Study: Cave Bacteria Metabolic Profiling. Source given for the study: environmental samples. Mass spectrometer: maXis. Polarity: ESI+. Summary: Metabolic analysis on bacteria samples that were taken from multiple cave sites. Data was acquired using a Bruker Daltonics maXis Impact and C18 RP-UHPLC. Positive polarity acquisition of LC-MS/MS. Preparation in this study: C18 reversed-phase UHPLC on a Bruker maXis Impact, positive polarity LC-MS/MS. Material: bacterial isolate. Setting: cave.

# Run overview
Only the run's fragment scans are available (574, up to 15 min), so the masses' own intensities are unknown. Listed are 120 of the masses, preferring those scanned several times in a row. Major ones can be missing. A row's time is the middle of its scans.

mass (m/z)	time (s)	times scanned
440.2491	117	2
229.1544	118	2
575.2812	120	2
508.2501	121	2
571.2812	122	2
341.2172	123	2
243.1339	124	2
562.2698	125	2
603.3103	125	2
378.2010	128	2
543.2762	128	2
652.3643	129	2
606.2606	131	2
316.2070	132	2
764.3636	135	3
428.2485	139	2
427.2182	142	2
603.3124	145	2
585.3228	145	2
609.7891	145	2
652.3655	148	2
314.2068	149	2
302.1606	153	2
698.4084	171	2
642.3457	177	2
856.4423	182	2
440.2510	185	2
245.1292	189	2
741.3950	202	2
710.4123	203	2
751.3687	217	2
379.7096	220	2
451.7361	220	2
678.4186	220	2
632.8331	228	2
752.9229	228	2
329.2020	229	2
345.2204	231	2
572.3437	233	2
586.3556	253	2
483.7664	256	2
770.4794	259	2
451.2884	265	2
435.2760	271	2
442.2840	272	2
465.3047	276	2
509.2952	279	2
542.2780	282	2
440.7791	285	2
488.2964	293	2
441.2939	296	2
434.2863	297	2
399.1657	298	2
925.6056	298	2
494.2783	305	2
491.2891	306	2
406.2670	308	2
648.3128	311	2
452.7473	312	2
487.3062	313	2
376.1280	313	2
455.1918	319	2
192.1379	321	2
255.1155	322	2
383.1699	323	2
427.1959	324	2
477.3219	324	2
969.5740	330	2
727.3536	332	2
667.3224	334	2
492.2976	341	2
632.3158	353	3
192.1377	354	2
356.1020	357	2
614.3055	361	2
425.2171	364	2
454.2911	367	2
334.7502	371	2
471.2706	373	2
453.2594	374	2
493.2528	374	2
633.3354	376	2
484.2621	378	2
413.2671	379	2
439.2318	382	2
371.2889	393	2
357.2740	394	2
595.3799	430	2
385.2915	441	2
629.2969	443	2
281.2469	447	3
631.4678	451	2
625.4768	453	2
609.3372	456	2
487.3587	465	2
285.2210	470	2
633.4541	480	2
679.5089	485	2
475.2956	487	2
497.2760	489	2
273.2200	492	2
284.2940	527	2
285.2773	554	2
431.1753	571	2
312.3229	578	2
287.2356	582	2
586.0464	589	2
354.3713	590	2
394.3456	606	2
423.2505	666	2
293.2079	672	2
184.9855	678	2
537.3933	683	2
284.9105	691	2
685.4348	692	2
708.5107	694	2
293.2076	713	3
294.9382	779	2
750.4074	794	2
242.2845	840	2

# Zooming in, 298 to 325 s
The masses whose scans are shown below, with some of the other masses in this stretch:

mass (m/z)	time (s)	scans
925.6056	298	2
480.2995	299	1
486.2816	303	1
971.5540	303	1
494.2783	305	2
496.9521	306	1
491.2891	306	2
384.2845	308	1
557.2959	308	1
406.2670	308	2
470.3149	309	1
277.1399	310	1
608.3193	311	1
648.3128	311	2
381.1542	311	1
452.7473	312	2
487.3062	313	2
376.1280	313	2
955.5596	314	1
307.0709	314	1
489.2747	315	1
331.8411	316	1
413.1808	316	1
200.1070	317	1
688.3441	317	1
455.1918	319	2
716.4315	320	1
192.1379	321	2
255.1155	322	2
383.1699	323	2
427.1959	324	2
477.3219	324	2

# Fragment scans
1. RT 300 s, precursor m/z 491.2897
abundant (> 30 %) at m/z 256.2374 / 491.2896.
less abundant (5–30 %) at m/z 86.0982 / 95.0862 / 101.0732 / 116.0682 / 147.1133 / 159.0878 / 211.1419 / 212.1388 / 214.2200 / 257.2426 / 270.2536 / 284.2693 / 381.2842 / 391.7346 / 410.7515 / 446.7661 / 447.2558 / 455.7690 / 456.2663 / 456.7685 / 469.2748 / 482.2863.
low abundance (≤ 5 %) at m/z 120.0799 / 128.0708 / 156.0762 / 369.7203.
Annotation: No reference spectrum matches. No formula scored well. By mass alone: 95.0862 C7H11+, 86.0982 C5H12N+.

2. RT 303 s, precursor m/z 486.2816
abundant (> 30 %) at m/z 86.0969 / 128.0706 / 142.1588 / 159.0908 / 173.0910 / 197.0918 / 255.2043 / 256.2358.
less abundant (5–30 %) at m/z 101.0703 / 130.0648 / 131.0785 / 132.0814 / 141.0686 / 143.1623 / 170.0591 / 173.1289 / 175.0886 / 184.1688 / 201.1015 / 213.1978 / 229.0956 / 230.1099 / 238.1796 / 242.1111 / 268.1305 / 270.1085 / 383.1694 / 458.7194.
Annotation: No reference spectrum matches. No formula scored well. By mass alone: 142.1588 C9H20N+, 101.0703 C4H9N2O+, 86.0969 C5H12N+.

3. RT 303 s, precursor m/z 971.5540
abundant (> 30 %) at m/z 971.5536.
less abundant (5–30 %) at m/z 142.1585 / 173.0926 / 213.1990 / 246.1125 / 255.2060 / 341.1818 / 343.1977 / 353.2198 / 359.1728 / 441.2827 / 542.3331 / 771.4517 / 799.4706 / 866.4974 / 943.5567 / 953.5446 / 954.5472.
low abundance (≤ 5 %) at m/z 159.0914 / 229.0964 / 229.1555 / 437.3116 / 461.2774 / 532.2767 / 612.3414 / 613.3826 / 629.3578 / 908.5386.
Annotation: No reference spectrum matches. No formula scored well. Neutral losses: H2O to 953.5446, CO to 943.5567. By mass alone: 142.1585 C9H20N+.

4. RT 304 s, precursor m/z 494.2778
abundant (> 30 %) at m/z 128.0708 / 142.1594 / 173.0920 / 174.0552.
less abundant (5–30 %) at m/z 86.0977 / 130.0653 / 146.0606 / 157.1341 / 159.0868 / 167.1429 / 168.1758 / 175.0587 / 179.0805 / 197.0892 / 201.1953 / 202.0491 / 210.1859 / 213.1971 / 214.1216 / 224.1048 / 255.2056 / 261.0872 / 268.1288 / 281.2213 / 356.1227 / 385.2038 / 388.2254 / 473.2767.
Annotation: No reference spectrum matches. No formula scored well. By mass alone: 168.1758 C11H22N+, 142.1594 C9H20N+, 86.0977 C5H12N+.

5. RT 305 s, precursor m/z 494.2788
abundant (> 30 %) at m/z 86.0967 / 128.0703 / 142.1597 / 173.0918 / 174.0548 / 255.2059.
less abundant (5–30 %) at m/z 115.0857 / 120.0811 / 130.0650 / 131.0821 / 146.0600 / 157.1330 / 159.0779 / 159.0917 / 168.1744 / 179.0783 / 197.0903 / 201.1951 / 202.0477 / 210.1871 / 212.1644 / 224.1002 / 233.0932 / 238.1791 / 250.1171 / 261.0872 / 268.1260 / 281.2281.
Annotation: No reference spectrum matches. No formula scored well. By mass alone: 168.1744 C11H22N+, 142.1597 C9H20N+, 115.0857 C5H11N2O+, 86.0967 C5H12N+.

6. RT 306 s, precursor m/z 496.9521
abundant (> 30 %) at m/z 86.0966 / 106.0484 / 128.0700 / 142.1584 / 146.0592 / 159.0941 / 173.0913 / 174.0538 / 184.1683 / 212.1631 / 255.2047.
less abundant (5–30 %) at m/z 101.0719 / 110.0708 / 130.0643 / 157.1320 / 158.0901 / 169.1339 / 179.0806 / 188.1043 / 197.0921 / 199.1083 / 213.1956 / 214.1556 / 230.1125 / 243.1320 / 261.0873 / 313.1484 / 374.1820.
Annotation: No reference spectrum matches. No formula scored well. By mass alone: 142.1584 C9H20N+, 106.0484 C3H8NO3+, 101.0719 C4H9N2O+, 86.0966 C5H12N+.

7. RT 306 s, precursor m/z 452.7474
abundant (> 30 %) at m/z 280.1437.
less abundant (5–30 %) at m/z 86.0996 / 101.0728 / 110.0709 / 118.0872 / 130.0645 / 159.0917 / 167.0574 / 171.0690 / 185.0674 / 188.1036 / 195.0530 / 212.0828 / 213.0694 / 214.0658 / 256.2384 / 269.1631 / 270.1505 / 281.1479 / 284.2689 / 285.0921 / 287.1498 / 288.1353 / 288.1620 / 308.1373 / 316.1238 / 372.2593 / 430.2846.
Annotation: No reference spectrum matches. No formula scored well. By mass alone: 118.0872 C5H12NO2+, 101.0728 C4H9N2O+.

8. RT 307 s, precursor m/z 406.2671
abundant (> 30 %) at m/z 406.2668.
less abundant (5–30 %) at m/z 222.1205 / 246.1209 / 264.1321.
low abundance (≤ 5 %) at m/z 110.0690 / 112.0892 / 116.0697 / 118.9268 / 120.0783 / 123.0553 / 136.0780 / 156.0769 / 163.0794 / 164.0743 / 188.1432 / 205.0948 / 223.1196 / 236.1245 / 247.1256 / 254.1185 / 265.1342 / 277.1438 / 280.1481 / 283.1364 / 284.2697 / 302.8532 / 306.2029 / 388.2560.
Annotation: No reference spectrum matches. No formula scored well. Neutral losses: H2O to 388.2560. By mass alone: 116.0697 C5H10NO2+.

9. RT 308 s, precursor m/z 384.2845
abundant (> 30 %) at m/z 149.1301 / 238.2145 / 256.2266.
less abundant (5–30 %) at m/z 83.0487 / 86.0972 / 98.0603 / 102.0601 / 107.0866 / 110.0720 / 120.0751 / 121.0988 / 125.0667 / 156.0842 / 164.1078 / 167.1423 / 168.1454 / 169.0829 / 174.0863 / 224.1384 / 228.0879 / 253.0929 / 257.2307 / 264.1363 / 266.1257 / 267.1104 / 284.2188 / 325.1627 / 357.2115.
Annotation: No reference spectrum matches. Candidate ion formulas, none certain: C20H38N3O4+, score 0.20. By mass alone: 107.0866 C8H11+, 86.0972 C5H12N+.

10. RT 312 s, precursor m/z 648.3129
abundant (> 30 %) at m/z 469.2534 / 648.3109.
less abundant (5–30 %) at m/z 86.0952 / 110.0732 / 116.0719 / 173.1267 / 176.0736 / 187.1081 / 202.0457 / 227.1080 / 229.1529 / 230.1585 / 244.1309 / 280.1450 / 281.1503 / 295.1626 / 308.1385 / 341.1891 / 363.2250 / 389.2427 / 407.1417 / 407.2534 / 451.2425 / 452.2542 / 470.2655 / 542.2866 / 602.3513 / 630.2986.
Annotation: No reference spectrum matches. No formula scored well. Neutral losses: H2O to 630.2986. By mass alone: 116.0719 C5H10NO2+, 86.0952 C5H12N+.

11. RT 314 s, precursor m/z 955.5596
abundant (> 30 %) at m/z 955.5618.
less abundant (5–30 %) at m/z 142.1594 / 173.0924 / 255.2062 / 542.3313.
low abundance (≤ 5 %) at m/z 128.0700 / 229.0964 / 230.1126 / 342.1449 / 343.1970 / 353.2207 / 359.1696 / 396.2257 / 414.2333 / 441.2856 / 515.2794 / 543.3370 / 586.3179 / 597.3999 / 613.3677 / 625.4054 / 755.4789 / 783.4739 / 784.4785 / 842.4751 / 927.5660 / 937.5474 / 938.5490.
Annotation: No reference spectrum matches. No formula scored well. Neutral losses: H2O to 937.5474, CO to 927.5660. By mass alone: 142.1594 C9H20N+.

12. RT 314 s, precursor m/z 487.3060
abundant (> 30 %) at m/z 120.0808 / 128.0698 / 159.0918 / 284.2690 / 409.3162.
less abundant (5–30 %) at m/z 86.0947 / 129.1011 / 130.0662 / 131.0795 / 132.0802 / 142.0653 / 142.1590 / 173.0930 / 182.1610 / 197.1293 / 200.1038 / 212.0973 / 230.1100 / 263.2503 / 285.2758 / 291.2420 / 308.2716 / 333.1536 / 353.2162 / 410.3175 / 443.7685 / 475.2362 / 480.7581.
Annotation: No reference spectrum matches. No formula scored well. By mass alone: 142.1590 C9H20N+, 86.0947 C5H12N+.

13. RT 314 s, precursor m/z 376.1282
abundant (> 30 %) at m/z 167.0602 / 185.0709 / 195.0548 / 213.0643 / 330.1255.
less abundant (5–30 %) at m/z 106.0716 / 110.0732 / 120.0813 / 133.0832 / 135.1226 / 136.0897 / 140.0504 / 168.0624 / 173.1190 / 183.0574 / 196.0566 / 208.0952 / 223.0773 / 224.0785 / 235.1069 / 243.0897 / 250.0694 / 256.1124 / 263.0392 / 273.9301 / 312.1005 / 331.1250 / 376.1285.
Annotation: C21H18N3O4+; most likely C21H17N3O4 as [M+H]+. No structure assigned.
Annotated peaks:
120.0813 C8H10N+
140.0504 C10H6N+
167.0602 C11H7N2+
183.0574 C11H7N2O+ (loss of C10H11NO3)
185.0709 C11H9N2O+ (loss of C10H9NO3)
195.0548 C12H7N2O+ (loss of C9H11NO3)
213.0643 C12H9N2O2+ (loss of C9H9NO2)
223.0773 C15H11O2+ (loss of C6H7N3O2)
256.1124 C19H14N+ (loss of C2H4N2O4)
330.1255 C20H16N3O2+ (loss of CH2O2)
376.1285 C21H18N3O4+ (precursor)
Candidates for C21H17N3O4 [M+H]+, with the chance of each:
O=C(NC(Cc1ccc(O)cc1)C(=O)O)c1cc2c(cn1)[nH]c1ccccc12, p=17%
O=C(NC(Cc1ccc(O)cc1)C(=O)O)c1nccc2c1[nH]c1ccccc12 (in silico), p=16%
other, p=67%

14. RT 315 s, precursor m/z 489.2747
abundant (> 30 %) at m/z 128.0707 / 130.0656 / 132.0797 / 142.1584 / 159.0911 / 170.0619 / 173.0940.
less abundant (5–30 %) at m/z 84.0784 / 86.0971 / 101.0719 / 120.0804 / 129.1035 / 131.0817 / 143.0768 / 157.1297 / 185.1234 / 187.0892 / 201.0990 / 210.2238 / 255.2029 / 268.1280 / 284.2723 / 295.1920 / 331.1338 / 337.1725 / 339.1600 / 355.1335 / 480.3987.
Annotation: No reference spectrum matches. No formula scored well. By mass alone: 142.1584 C9H20N+, 101.0719 C4H9N2O+, 86.0971 C5H12N+.

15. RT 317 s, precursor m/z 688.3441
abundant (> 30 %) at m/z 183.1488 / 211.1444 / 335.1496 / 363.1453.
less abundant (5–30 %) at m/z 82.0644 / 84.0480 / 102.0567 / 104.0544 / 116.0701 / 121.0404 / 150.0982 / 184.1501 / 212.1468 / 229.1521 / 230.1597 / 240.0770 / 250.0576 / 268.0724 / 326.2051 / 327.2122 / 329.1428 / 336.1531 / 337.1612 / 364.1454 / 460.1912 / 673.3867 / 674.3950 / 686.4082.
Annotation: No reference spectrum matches. No formula scored well. By mass alone: 116.0701 C5H10NO2+, 102.0567 C4H8NO2+.

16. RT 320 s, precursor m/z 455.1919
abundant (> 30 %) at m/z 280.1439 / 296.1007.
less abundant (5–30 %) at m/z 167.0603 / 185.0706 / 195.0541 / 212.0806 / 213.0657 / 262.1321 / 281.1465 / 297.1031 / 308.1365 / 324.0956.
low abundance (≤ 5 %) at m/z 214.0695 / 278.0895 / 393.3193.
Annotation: Best ion formula, uncertain: C23H27N4O6+.
Annotated peaks:
167.0603 C11H7N2+
185.0706 C11H9N2O+
195.0541 C12H7N2O+
212.0806 C12H10N3O+
213.0657 C12H9N2O2+
262.1321 C17H16N3+ (loss of C6H11NO6)
280.1439 C17H18N3O+ (loss of C6H9NO5)
324.0956 C17H14N3O4+ (loss of C6H13NO2)

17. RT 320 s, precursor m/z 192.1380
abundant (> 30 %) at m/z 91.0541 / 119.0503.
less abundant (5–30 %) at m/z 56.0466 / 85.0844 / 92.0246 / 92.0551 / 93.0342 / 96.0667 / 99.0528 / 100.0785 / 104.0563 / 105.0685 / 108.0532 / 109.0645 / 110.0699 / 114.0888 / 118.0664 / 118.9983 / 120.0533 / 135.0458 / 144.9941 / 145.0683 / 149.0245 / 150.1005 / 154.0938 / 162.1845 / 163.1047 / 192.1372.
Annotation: [M+H]+ of C12H17NO; a weak lead is DEET, CCN(CC)C(=O)c1cccc(C)c1 or something close to it. Likely class: Benzene and substituted derivatives.
Annotated peaks:
91.0541 C7H7+ (loss of C5H11NO)
93.0342 C6H5O+ (loss of C6H13N)
105.0685 C8H9+ (loss of C4H9NO)
109.0645 C7H9O+ (loss of C5H9N)
118.0664 C8H8N+ (loss of C4H10O)
119.0503 C8H7O+ (loss of C4H11N)
192.1372 C12H18NO+ (precursor)
Candidates for C12H17NO [M+H]+, with the chance of each:
DEET, CCN(CC)C(=O)c1cccc(C)c1, p=35%
other, p=65%

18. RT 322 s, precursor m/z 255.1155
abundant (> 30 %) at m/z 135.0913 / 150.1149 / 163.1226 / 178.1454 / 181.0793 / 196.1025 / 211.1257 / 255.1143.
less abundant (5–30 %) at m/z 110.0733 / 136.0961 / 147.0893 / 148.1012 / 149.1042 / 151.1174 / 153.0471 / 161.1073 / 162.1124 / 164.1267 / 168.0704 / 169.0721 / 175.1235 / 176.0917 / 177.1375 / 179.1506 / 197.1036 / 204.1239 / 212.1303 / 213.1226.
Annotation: C12H19N2O2S+; most likely C12H18N2O2S as [M+H]+. No structure assigned.
Annotated peaks:
135.0913 C8H11N2+ (loss of C4H8O2S)
153.0471 C7H9N2S+ (loss of C5H10O2)
161.1073 C10H13N2+ (loss of C2H6O2S)
163.1226 C10H15N2+ (loss of C2H4O2S)
175.1235 C11H15N2+ (loss of CH4O2S)
177.1375 C11H17N2+ (loss of CH2O2S)
181.0793 C9H13N2S+ (loss of C3H6O2)
211.1257 C11H19N2S+ (loss of CO2)
255.1143 C12H19N2O2S+ (precursor)

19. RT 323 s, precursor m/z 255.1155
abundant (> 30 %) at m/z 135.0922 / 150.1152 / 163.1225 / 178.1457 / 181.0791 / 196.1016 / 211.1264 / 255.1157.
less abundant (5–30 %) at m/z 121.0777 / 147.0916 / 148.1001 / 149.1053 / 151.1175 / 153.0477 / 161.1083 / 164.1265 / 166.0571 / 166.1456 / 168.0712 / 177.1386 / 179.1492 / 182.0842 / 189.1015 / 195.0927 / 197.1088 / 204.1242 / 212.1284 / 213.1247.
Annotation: C12H19N2O2S+; most likely C12H18N2O2S as [M+H]+. No structure assigned.
Annotated peaks:
135.0922 C8H11N2+ (loss of C4H8O2S)
147.0916 C9H11N2+ (loss of C3H8O2S)
153.0477 C7H9N2S+ (loss of C5H10O2)
161.1083 C10H13N2+ (loss of C2H6O2S)
163.1225 C10H15N2+ (loss of C2H4O2S)
177.1386 C11H17N2+ (loss of CH2O2S)
181.0791 C9H13N2S+ (loss of C3H6O2)
189.1015 C11H13N2O+
197.1088 C10H17N2S+ (loss of C2H2O2)
211.1264 C11H19N2S+ (loss of CO2)
255.1157 C12H19N2O2S+ (precursor)

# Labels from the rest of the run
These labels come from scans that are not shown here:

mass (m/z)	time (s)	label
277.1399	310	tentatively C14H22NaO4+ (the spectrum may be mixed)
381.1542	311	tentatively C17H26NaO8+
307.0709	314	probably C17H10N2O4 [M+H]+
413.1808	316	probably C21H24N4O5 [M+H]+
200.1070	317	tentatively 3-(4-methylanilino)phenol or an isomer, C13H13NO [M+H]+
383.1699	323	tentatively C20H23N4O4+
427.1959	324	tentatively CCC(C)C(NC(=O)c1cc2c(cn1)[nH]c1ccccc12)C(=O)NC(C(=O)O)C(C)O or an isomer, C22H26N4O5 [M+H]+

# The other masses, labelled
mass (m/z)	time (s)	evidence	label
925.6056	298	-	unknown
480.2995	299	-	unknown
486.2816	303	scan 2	unknown
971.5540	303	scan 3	unknown
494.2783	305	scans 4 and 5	unknown
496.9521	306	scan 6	unknown
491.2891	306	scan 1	unknown
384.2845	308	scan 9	unknown
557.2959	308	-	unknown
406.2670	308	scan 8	unknown
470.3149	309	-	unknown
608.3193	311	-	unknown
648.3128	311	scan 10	unknown
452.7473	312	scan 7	unknown
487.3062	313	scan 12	unknown
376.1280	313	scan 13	probably C21H17N3O4 [M+H]+
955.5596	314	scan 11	unknown
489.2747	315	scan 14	unknown
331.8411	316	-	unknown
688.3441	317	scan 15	unknown
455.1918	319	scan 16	tentatively C23H27N4O6+
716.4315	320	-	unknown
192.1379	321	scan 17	tentatively DEET or an isomer, C12H17NO [M+H]+
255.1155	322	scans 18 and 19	probably C12H18N2O2S [M+H]+
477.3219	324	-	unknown